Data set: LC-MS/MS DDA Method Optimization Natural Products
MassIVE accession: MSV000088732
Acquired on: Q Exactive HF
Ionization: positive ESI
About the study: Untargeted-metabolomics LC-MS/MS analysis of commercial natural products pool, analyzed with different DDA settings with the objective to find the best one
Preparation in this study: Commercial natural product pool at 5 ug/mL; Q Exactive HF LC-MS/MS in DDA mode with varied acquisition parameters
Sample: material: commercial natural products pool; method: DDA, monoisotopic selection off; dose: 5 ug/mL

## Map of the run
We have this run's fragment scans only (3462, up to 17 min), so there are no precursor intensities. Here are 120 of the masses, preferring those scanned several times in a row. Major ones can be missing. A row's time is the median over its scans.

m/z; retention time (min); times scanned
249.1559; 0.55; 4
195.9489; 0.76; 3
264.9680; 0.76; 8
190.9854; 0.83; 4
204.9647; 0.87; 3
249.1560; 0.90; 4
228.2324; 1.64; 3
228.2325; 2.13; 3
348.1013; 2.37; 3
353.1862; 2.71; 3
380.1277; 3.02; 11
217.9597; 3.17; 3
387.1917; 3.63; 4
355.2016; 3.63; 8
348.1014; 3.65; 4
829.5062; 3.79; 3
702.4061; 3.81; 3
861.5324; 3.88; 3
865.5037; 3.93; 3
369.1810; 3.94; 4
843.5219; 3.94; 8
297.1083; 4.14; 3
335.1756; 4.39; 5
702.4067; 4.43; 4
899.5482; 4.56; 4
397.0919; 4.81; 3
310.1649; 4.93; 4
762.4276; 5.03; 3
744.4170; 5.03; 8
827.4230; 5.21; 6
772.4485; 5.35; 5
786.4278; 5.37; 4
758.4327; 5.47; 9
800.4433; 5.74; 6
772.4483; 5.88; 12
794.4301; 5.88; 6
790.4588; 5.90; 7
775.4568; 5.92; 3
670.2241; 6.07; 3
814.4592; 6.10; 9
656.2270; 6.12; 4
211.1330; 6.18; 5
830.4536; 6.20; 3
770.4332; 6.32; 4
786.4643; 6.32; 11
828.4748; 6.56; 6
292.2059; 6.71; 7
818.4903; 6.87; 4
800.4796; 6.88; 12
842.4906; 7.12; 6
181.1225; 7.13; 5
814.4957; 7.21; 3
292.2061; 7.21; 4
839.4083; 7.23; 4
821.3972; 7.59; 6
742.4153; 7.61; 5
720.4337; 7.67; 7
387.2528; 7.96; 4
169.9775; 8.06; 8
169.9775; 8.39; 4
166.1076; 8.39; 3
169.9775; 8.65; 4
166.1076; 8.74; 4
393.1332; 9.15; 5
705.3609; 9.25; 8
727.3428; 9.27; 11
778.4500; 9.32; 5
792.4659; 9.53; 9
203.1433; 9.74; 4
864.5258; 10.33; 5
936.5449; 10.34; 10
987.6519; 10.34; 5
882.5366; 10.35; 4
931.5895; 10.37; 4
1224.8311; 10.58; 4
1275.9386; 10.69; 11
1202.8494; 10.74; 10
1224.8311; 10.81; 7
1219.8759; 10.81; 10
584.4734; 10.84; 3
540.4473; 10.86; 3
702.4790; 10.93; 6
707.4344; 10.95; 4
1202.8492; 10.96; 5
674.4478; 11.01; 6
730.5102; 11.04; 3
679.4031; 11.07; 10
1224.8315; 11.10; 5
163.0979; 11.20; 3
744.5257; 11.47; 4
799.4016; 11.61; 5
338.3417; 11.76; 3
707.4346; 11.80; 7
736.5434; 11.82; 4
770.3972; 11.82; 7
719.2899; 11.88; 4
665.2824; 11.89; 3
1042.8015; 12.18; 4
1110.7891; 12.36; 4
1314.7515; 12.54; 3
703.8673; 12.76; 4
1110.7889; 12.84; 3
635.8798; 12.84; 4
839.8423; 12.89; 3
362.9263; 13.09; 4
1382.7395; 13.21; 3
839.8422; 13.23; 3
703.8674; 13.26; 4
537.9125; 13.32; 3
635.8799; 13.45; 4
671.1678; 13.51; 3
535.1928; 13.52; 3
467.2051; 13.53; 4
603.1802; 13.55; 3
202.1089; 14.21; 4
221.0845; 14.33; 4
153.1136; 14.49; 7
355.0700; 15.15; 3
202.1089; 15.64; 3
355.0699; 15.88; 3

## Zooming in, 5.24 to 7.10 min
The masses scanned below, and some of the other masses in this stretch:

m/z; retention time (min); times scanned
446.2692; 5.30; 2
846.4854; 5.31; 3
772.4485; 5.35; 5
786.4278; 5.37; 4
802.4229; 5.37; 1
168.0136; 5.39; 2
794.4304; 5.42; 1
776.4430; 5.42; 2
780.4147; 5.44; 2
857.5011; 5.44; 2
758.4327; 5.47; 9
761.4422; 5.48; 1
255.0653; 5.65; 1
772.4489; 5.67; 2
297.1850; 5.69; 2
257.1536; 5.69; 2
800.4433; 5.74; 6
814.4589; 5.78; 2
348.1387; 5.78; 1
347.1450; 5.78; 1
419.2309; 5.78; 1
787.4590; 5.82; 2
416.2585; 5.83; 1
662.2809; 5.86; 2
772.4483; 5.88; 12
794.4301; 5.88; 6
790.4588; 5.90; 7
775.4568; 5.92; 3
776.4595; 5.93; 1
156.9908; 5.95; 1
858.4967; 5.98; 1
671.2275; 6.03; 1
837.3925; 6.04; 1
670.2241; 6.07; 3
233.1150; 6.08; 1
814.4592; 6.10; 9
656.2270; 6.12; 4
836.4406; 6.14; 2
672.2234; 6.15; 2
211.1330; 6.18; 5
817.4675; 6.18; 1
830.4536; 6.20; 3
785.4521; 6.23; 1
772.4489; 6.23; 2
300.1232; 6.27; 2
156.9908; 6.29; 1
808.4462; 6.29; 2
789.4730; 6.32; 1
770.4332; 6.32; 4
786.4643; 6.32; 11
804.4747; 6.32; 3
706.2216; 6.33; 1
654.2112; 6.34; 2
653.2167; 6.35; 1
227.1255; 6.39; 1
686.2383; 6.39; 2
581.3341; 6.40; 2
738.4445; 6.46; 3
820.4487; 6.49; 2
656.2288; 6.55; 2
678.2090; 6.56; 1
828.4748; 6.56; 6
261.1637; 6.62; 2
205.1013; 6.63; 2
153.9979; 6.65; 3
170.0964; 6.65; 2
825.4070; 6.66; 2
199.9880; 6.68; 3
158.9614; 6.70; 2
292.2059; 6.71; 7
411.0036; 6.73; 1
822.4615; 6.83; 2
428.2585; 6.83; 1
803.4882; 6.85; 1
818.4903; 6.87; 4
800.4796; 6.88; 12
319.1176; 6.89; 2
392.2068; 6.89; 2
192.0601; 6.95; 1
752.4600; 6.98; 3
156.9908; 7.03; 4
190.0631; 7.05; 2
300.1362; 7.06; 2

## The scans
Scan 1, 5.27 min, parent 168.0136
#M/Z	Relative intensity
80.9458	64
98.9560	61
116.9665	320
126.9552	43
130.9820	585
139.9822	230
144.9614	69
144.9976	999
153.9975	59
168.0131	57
Reads as inorganic or metal-containing ion.

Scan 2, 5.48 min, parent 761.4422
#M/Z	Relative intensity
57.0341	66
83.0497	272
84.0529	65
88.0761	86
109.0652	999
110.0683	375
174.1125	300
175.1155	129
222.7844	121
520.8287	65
Fragments with one fitting formula: 174.1125 C8H16NO3+, 109.0652 C7H9O+, 88.0761 C4H10NO+, 83.0497 C5H7O+.

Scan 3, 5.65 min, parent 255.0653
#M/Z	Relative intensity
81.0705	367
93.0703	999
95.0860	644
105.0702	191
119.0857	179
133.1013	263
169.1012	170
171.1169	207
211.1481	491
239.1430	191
Ion formula probably C15H11O4+.

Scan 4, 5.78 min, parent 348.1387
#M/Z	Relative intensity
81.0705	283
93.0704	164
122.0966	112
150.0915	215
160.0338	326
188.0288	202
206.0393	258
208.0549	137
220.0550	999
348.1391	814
Ion formula probably C16H25ClNO5+. What was isolated is the M+2 isotope of that ion.

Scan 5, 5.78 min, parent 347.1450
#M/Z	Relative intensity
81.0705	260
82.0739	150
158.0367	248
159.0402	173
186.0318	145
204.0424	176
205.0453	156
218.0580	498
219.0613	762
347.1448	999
Ion formula probably C16H25ClNO5+. What was isolated is the M+1 isotope of that ion.

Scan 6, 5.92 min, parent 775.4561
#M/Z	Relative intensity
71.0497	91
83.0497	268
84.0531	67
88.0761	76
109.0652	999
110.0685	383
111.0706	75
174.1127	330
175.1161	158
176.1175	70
Ion formula probably C38H67N2O14+.
Chance of each structure for C38H63NO14 [M+NH4]+: Leucomycin A7, CCC(=O)OC1C(C)OC(OC2C(C)OC(OC3C(CC=O)CC(C)C(O)C=CC=CCC(C)OC(=O)CC(O)C3OC)C(O)C2N(C)C)CC1(C)O, p=9%; CCCC(=O)OC1C(C)OC(OC2C(C)OC(OC3C(CC=O)CC(C)C(O)C=CC=CCC(C)OC(=O)CC(O)C3O)C(O)C2N(C)C)CC1(C)O (in silico), p=4%; something else, p=87%
Peaks: 71.0497: C4H7O+; 83.0497: C5H7O+; 88.0761: C4H10NO+; 109.0652: C7H9O+; 174.1127: C8H16NO3+

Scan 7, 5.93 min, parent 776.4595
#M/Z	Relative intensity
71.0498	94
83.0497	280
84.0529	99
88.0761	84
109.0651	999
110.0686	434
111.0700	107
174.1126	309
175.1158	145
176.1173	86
Fragments with one fitting formula: 174.1126 C8H16NO3+, 109.0651 C7H9O+, 88.0761 C4H10NO+, 83.0497 C5H7O+, 71.0498 C4H7O+.

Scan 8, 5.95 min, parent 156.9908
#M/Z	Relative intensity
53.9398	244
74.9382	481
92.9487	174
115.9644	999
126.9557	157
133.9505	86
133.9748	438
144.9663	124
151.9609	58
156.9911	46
Reads as inorganic or metal-containing ion.

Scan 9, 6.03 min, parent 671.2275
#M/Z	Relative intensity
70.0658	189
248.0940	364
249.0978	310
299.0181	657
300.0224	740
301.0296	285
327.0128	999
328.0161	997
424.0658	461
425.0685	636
Tentatively CC(C)CC1C(=O)N2CCCC2C2(OO)OC(NC(=O)C3C=C4c5cccc6[nH]c(Br)c(c56)CC4N(C)C3)(C(C)C)C(=O)N12 or a related isomer (C32H40BrN5O6, [M+H]+). Class: Ergoline and derivatives. What was isolated is the M+1 isotope of that ion.

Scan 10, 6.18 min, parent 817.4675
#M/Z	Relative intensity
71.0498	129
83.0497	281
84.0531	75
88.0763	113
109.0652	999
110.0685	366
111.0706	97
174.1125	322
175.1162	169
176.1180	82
Fragments with one fitting formula: 174.1125 C8H16NO3+, 109.0652 C7H9O+, 88.0763 C4H10NO+, 83.0497 C5H7O+, 71.0498 C4H7O+.

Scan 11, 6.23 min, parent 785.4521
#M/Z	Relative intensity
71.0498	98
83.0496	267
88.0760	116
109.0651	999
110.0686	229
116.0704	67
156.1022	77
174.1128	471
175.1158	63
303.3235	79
Likely Niddamycin B, COC1C(O)CC(=O)OC(C)CC=CC=CC(=O)C(C)CC(CC=O)C1OC1OC(C)C(OC2CC(C)(O)C(OC(=O)CC(C)C)C(C)O2)C(N(C)C)C1O or a close isomer (C40H65NO14, [M+H]+). What was isolated is the M+1 isotope of that ion.

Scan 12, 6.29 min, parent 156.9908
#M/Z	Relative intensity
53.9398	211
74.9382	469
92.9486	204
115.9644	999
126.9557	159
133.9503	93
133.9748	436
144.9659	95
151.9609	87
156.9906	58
Reads as inorganic or metal-containing ion.

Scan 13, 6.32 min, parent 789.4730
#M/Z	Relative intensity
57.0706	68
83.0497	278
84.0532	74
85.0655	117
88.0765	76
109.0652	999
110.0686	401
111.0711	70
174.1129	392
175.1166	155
Fragments with one fitting formula: 174.1129 C8H16NO3+, 109.0652 C7H9O+, 83.0497 C5H7O+.

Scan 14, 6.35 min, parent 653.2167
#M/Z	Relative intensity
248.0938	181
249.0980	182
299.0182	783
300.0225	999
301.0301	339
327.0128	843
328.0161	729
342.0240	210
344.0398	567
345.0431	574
Likely formula C32H38BrN5O5 ([M+H]+, ion C32H39BrN5O5+). What was isolated is the M+1 isotope of that ion.

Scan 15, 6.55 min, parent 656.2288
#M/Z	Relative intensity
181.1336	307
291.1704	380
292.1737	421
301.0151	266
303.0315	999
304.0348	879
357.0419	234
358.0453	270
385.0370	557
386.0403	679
No annotation.

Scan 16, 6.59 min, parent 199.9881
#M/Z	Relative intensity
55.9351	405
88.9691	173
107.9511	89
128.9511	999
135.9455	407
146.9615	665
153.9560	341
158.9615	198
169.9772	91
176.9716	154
Reads as inorganic or metal-containing ion.

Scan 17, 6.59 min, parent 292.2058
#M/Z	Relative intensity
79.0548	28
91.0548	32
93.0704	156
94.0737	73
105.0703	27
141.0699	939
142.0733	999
Composition C21H26N+; not identified further. Class: Naphthalenes.
Peaks: 93.0704: C7H9+; 141.0699: C11H9+

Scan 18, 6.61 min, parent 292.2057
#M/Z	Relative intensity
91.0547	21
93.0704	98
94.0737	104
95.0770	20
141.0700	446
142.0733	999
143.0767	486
Composition C21H26N+; not identified further. A better scan would help confirm this. Some main peaks are unassigned, so the spectrum may be mixed.

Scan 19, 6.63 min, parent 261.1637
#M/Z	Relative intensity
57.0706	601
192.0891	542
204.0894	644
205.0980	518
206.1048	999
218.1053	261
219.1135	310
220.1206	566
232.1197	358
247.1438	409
Composition C20H21+; not identified further. A better scan would help confirm this. Some main peaks are unassigned, so the spectrum may be mixed.

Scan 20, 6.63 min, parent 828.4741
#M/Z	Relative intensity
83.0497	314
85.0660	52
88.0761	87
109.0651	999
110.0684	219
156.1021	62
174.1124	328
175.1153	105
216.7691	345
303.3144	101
[M+H]+ of C42H69NO15, probably josamycin, COC1C(OC(C)=O)CC(=O)OC(C)CC=CC=CC(O)C(C)CC(CC=O)C1OC1OC(C)C(OC2CC(C)(O)C(OC(=O)CC(C)C)C(C)O2)C(N(C)C)C1O. Class: Carboxylic acids and derivatives.
Chance of each structure for C42H69NO15 [M+H]+: josamycin, COC1C(OC(C)=O)CC(=O)OC(C)CC=CC=CC(O)C(C)CC(CC=O)C1OC1OC(C)C(OC2CC(C)(O)C(OC(=O)CC(C)C)C(C)O2)C(N(C)C)C1O, p=75%; COC1C(OC(C)=O)CC(=O)OC(C)CC(O)C=CC=CC(C)CC(CC=O)C1OC1OC(C)C(OC2CC(C)(O)C(OC(=O)CC(C)C)C(C)O2)C(N(C)C)C1O, p=5%; something else, p=20%
Peaks: 83.0497: C5H7O+; 88.0761: C4H10NO+; 109.0651: C7H9O+; 156.1021: C8H14NO2+; 174.1124: C8H16NO3+

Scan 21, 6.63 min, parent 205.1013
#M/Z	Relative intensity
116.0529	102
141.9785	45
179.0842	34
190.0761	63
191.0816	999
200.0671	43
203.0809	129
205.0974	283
Composition C16H13+; not identified further. May be an in-source fragment. Some main peaks are unassigned, so the spectrum may be mixed.

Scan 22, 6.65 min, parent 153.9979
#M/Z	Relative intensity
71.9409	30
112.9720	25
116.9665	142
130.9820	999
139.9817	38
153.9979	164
Reads as inorganic or metal-containing ion.

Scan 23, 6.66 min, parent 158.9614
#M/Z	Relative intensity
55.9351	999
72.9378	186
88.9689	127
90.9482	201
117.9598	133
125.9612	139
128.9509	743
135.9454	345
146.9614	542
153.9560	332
Reads as salt cluster ion.

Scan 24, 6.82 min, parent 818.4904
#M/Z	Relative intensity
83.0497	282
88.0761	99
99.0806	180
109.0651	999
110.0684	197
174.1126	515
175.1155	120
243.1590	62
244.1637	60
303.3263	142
Likely formula C41H71NO15 ([M+H]+, ion C41H72NO15+).
Peaks: 83.0497: C5H7O+; 88.0761: C4H10NO+; 99.0806: C6H11O+; 109.0651: C7H9O+; 174.1126: C8H16NO3+; 243.1590: C13H23O4+

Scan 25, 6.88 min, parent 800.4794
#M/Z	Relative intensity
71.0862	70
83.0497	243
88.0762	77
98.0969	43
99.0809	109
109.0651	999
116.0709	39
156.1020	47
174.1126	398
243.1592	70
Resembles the [M+H]+ spectrum of Turimycin H-5 (COC1C(O)CC(=O)OC(C)CC=CC=CC(O)C(C)CC(CC=O)C1OC1OC(C)C(OC2CC(C)(O)C(OC(=O)CC(C)C)C(C)O2)C(N(C)C)C1O, m/z 786.4634); the precursor differs by +CH2. Ion C41H70NO14+, neutral C41H69NO14. Most simply one more CH2 (methylated form or homolog), position undetermined.
Peaks: 71.0862: C5H11+; 83.0497: C5H7O+; 88.0762: C4H10NO+; 98.0969: C6H12N+; 99.0809: C6H11O+; 109.0651: C7H9O+; 116.0709: C5H10NO2+; 156.1020: C8H14NO2+; 174.1126: C8H16NO3+; 243.1592: C13H23O4+

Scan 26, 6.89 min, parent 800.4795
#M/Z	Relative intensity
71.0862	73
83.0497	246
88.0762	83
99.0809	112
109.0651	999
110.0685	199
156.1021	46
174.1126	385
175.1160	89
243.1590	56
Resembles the [M+H]+ spectrum of Turimycin H-5 (COC1C(O)CC(=O)OC(C)CC=CC=CC(O)C(C)CC(CC=O)C1OC1OC(C)C(OC2CC(C)(O)C(OC(=O)CC(C)C)C(C)O2)C(N(C)C)C1O, m/z 786.4634); the precursor differs by +CH2. That gives C41H69NO14 ([M+H]+). Most simply one more CH2 (methylated form or homolog), position undetermined. The formula is firmer than the structure.
Peaks: 71.0862: C5H11+; 83.0497: C5H7O+; 88.0762: C4H10NO+; 99.0809: C6H11O+; 109.0651: C7H9O+; 156.1021: C8H14NO2+; 174.1126: C8H16NO3+; 243.1590: C13H23O4+

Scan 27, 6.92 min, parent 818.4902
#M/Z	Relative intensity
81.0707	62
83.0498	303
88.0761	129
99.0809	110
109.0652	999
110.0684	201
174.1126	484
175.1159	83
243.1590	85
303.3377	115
Composition C41H72NO15+; not identified further.
Peaks: 81.0707: C6H9+; 83.0498: C5H7O+; 88.0761: C4H10NO+; 99.0809: C6H11O+; 109.0652: C7H9O+; 174.1126: C8H16NO3+; 243.1590: C13H23O4+

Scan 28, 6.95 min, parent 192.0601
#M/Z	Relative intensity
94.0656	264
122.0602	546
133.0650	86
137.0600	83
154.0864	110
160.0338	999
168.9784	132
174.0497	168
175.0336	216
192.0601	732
Ion formula probably C8H13ClNO2+. What was isolated is the M+2 isotope of that ion.

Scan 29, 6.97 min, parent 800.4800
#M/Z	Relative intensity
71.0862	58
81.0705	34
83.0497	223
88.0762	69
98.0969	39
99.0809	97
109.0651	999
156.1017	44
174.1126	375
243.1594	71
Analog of Turimycin H-5 (COC1C(O)CC(=O)OC(C)CC=CC=CC(O)C(C)CC(CC=O)C1OC1OC(C)C(OC2CC(C)(O)C(OC(=O)CC(C)C)C(C)O2)C(N(C)C)C1O); mass difference +14.0157, +CH2. Formula C41H69NO14, [M+H]+. Likely change: one more CH2 (methylated form or homolog).
Peaks: 71.0862: C5H11+; 81.0705: C6H9+; 83.0497: C5H7O+; 88.0762: C4H10NO+; 98.0969: C6H12N+; 99.0809: C6H11O+; 109.0651: C7H9O+; 156.1017: C8H14NO2+; 174.1126: C8H16NO3+; 243.1594: C13H23O4+

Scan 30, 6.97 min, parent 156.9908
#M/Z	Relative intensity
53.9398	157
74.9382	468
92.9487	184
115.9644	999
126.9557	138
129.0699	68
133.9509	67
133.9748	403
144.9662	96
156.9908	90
Reads as inorganic or metal-containing ion.

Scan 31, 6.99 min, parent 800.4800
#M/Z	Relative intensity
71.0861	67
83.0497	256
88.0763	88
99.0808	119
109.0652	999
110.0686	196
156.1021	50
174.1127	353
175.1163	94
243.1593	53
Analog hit: Turimycin H-5 | COC1C(O)CC(=O)OC(C)CC=CC=CC(O)C(C)CC(CC=O)C1OC1OC(C)C(OC2CC(C)(O)C(OC(=O)CC(C)C)C(C)O2)C(N(C)C)C1O | [M+H]+ | delta +14.0157 | +CH2. That gives C41H69NO14 ([M+H]+). Most simply one more CH2 (methylated form or homolog), position undetermined. Treat the relationship as a lead only.
Peaks: 71.0861: C5H11+; 83.0497: C5H7O+; 88.0763: C4H10NO+; 99.0808: C6H11O+; 109.0652: C7H9O+; 156.1021: C8H14NO2+; 174.1127: C8H16NO3+; 243.1593: C13H23O4+

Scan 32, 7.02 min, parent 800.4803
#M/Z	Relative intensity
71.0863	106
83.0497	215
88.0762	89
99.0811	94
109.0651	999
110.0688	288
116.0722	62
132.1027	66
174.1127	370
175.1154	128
Likely formula C41H69NO14 ([M+H]+, ion C41H70NO14+). Class: Fatty Acyls.
Peaks: 71.0863: C5H11+; 83.0497: C5H7O+; 88.0762: C4H10NO+; 99.0811: C6H11O+; 109.0651: C7H9O+; 132.1027: C6H14NO2+; 174.1127: C8H16NO3+

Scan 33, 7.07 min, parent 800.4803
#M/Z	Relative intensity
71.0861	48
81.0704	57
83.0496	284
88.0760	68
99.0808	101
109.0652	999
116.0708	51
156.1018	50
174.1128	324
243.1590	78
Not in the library, but it fragments like Turimycin H-5 (COC1C(O)CC(=O)OC(C)CC=CC=CC(O)C(C)CC(CC=O)C1OC1OC(C)C(OC2CC(C)(O)C(OC(=O)CC(C)C)C(C)O2)C(N(C)C)C1O) offset by +14.0157 = +CH2. Formula C41H69NO14, [M+H]+. Probably one more CH2 (methylated form or homolog); the site is not known. Treat the relationship as a lead only.
Peaks: 71.0861: C5H11+; 81.0704: C6H9+; 83.0496: C5H7O+; 88.0760: C4H10NO+; 99.0808: C6H11O+; 109.0652: C7H9O+; 116.0708: C5H10NO2+; 156.1018: C8H14NO2+; 174.1128: C8H16NO3+; 243.1590: C13H23O4+

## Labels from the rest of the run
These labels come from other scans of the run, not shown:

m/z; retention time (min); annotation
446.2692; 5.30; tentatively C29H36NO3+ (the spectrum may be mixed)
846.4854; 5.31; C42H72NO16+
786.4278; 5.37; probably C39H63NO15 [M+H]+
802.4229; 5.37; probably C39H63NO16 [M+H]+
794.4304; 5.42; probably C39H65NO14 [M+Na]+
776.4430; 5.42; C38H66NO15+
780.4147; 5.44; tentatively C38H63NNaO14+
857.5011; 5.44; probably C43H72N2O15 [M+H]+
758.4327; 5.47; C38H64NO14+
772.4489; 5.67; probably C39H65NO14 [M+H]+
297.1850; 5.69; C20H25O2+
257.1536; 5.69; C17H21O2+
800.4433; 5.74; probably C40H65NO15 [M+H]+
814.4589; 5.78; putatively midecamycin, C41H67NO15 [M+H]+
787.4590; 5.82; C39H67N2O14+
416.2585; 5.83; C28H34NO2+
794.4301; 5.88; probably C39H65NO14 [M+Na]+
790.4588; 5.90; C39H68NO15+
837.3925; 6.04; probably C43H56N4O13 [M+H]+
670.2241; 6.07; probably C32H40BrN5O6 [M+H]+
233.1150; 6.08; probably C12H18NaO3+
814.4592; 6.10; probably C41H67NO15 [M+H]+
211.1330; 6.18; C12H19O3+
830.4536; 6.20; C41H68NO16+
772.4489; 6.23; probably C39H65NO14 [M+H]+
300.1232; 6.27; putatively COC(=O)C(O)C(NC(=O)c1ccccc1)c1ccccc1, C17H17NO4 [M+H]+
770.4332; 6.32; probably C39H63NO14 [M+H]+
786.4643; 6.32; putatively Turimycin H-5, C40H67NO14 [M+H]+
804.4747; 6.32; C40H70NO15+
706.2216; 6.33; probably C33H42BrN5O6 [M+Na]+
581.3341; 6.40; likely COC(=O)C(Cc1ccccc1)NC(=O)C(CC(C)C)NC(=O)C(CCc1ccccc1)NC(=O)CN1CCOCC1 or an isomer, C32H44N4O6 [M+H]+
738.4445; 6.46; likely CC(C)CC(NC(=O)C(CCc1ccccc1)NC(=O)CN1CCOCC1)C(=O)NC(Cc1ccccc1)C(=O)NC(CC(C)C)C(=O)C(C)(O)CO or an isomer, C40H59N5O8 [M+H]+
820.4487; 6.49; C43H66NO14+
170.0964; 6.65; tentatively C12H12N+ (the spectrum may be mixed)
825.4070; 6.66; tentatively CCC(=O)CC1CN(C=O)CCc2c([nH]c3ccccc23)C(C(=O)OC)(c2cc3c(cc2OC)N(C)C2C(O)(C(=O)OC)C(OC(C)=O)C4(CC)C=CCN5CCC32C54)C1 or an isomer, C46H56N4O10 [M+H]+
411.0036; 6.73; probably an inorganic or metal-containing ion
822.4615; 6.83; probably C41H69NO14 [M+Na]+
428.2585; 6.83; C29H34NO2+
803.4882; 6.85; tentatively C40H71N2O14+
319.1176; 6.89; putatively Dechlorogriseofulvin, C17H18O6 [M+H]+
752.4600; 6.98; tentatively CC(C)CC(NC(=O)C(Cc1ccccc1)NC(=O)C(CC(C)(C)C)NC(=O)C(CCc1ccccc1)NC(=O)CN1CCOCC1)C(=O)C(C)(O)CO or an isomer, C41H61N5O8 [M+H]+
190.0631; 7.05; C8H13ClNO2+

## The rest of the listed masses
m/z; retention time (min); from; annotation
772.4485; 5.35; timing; probably [M+H]+ of the molecule that gives 794.4304 (C39H65NO14)
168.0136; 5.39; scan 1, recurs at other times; probably an inorganic or metal-containing ion (perhaps background, or a peak's tail)
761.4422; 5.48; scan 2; unassigned
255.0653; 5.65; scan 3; tentatively C15H11O4+
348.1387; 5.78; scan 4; perhaps an isotope peak of C16H25ClNO5+
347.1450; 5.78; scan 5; perhaps an isotope peak of C16H25ClNO5+
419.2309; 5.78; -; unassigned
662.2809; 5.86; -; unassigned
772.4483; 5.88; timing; probably [M+H]+ of the molecule that gives 794.4301 (C39H65NO14)
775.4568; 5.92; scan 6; tentatively C38H67N2O14+
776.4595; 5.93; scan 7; unassigned
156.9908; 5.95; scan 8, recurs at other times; probably an inorganic or metal-containing ion (perhaps background, or a peak's tail)
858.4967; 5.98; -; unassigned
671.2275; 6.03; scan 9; perhaps an isotope peak of C32H41BrN5O6+
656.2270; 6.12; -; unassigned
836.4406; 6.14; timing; probably [M+Na]+ of the molecule that gives 814.4592 (C41H67NO15)
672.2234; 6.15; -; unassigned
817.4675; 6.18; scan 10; unassigned
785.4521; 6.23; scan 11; perhaps an isotope peak of C40H66NO14+
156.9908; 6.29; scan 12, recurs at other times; probably an inorganic or metal-containing ion (perhaps background, or a peak's tail)
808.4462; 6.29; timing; probably [M+Na]+ of the molecule that gives 786.4643 (putatively Turimycin H-5)
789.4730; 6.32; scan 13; unassigned
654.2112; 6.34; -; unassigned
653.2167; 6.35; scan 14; perhaps an isotope peak of C32H39BrN5O5+
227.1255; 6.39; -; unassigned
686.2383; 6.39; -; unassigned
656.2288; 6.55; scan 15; unassigned
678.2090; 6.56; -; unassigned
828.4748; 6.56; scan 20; likely josamycin, C42H69NO15 [M+H]+
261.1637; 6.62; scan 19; probably C20H21+ (the spectrum may be mixed)
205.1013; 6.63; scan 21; probably C16H13+ (the spectrum may be mixed)
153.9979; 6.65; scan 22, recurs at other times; probably an inorganic or metal-containing ion (perhaps background, or a peak's tail)
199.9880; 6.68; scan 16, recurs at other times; probably an inorganic or metal-containing ion (perhaps background, or a peak's tail)
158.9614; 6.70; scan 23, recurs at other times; probably a salt cluster ion (perhaps background, or a peak's tail)
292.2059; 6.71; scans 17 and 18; C21H26N+
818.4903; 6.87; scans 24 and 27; probably C41H71NO15 [M+H]+
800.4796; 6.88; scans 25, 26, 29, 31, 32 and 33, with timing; probably [M+H]+ of the molecule that gives 822.4615 (C41H69NO14)
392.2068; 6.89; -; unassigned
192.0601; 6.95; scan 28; perhaps an isotope peak of C8H13ClNO2+
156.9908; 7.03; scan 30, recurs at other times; probably an inorganic or metal-containing ion (perhaps background, or a peak's tail)
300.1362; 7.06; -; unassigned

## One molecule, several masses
- At 5.42 min, 2 masses probably come from one molecule, C39H65NO14: 794.4304 [M+Na]+ and 772.4485 [M+H]+.
- At 5.88 min, 2 masses probably come from one molecule, C39H65NO14: 794.4301 [M+Na]+ and 772.4483 [M+H]+.
- At 6.10 min, 2 masses probably come from one molecule, C41H67NO15: 814.4592 [M+H]+ and 836.4406 [M+Na]+.
- At 6.32 min, 2 masses probably come from one molecule, putatively Turimycin H-5 (C40H67NO14): 786.4643 [M+H]+ and 808.4462 [M+Na]+.
- At 6.83 min, 2 masses probably come from one molecule, C41H69NO14: 822.4615 [M+Na]+ and 800.4796 [M+H]+.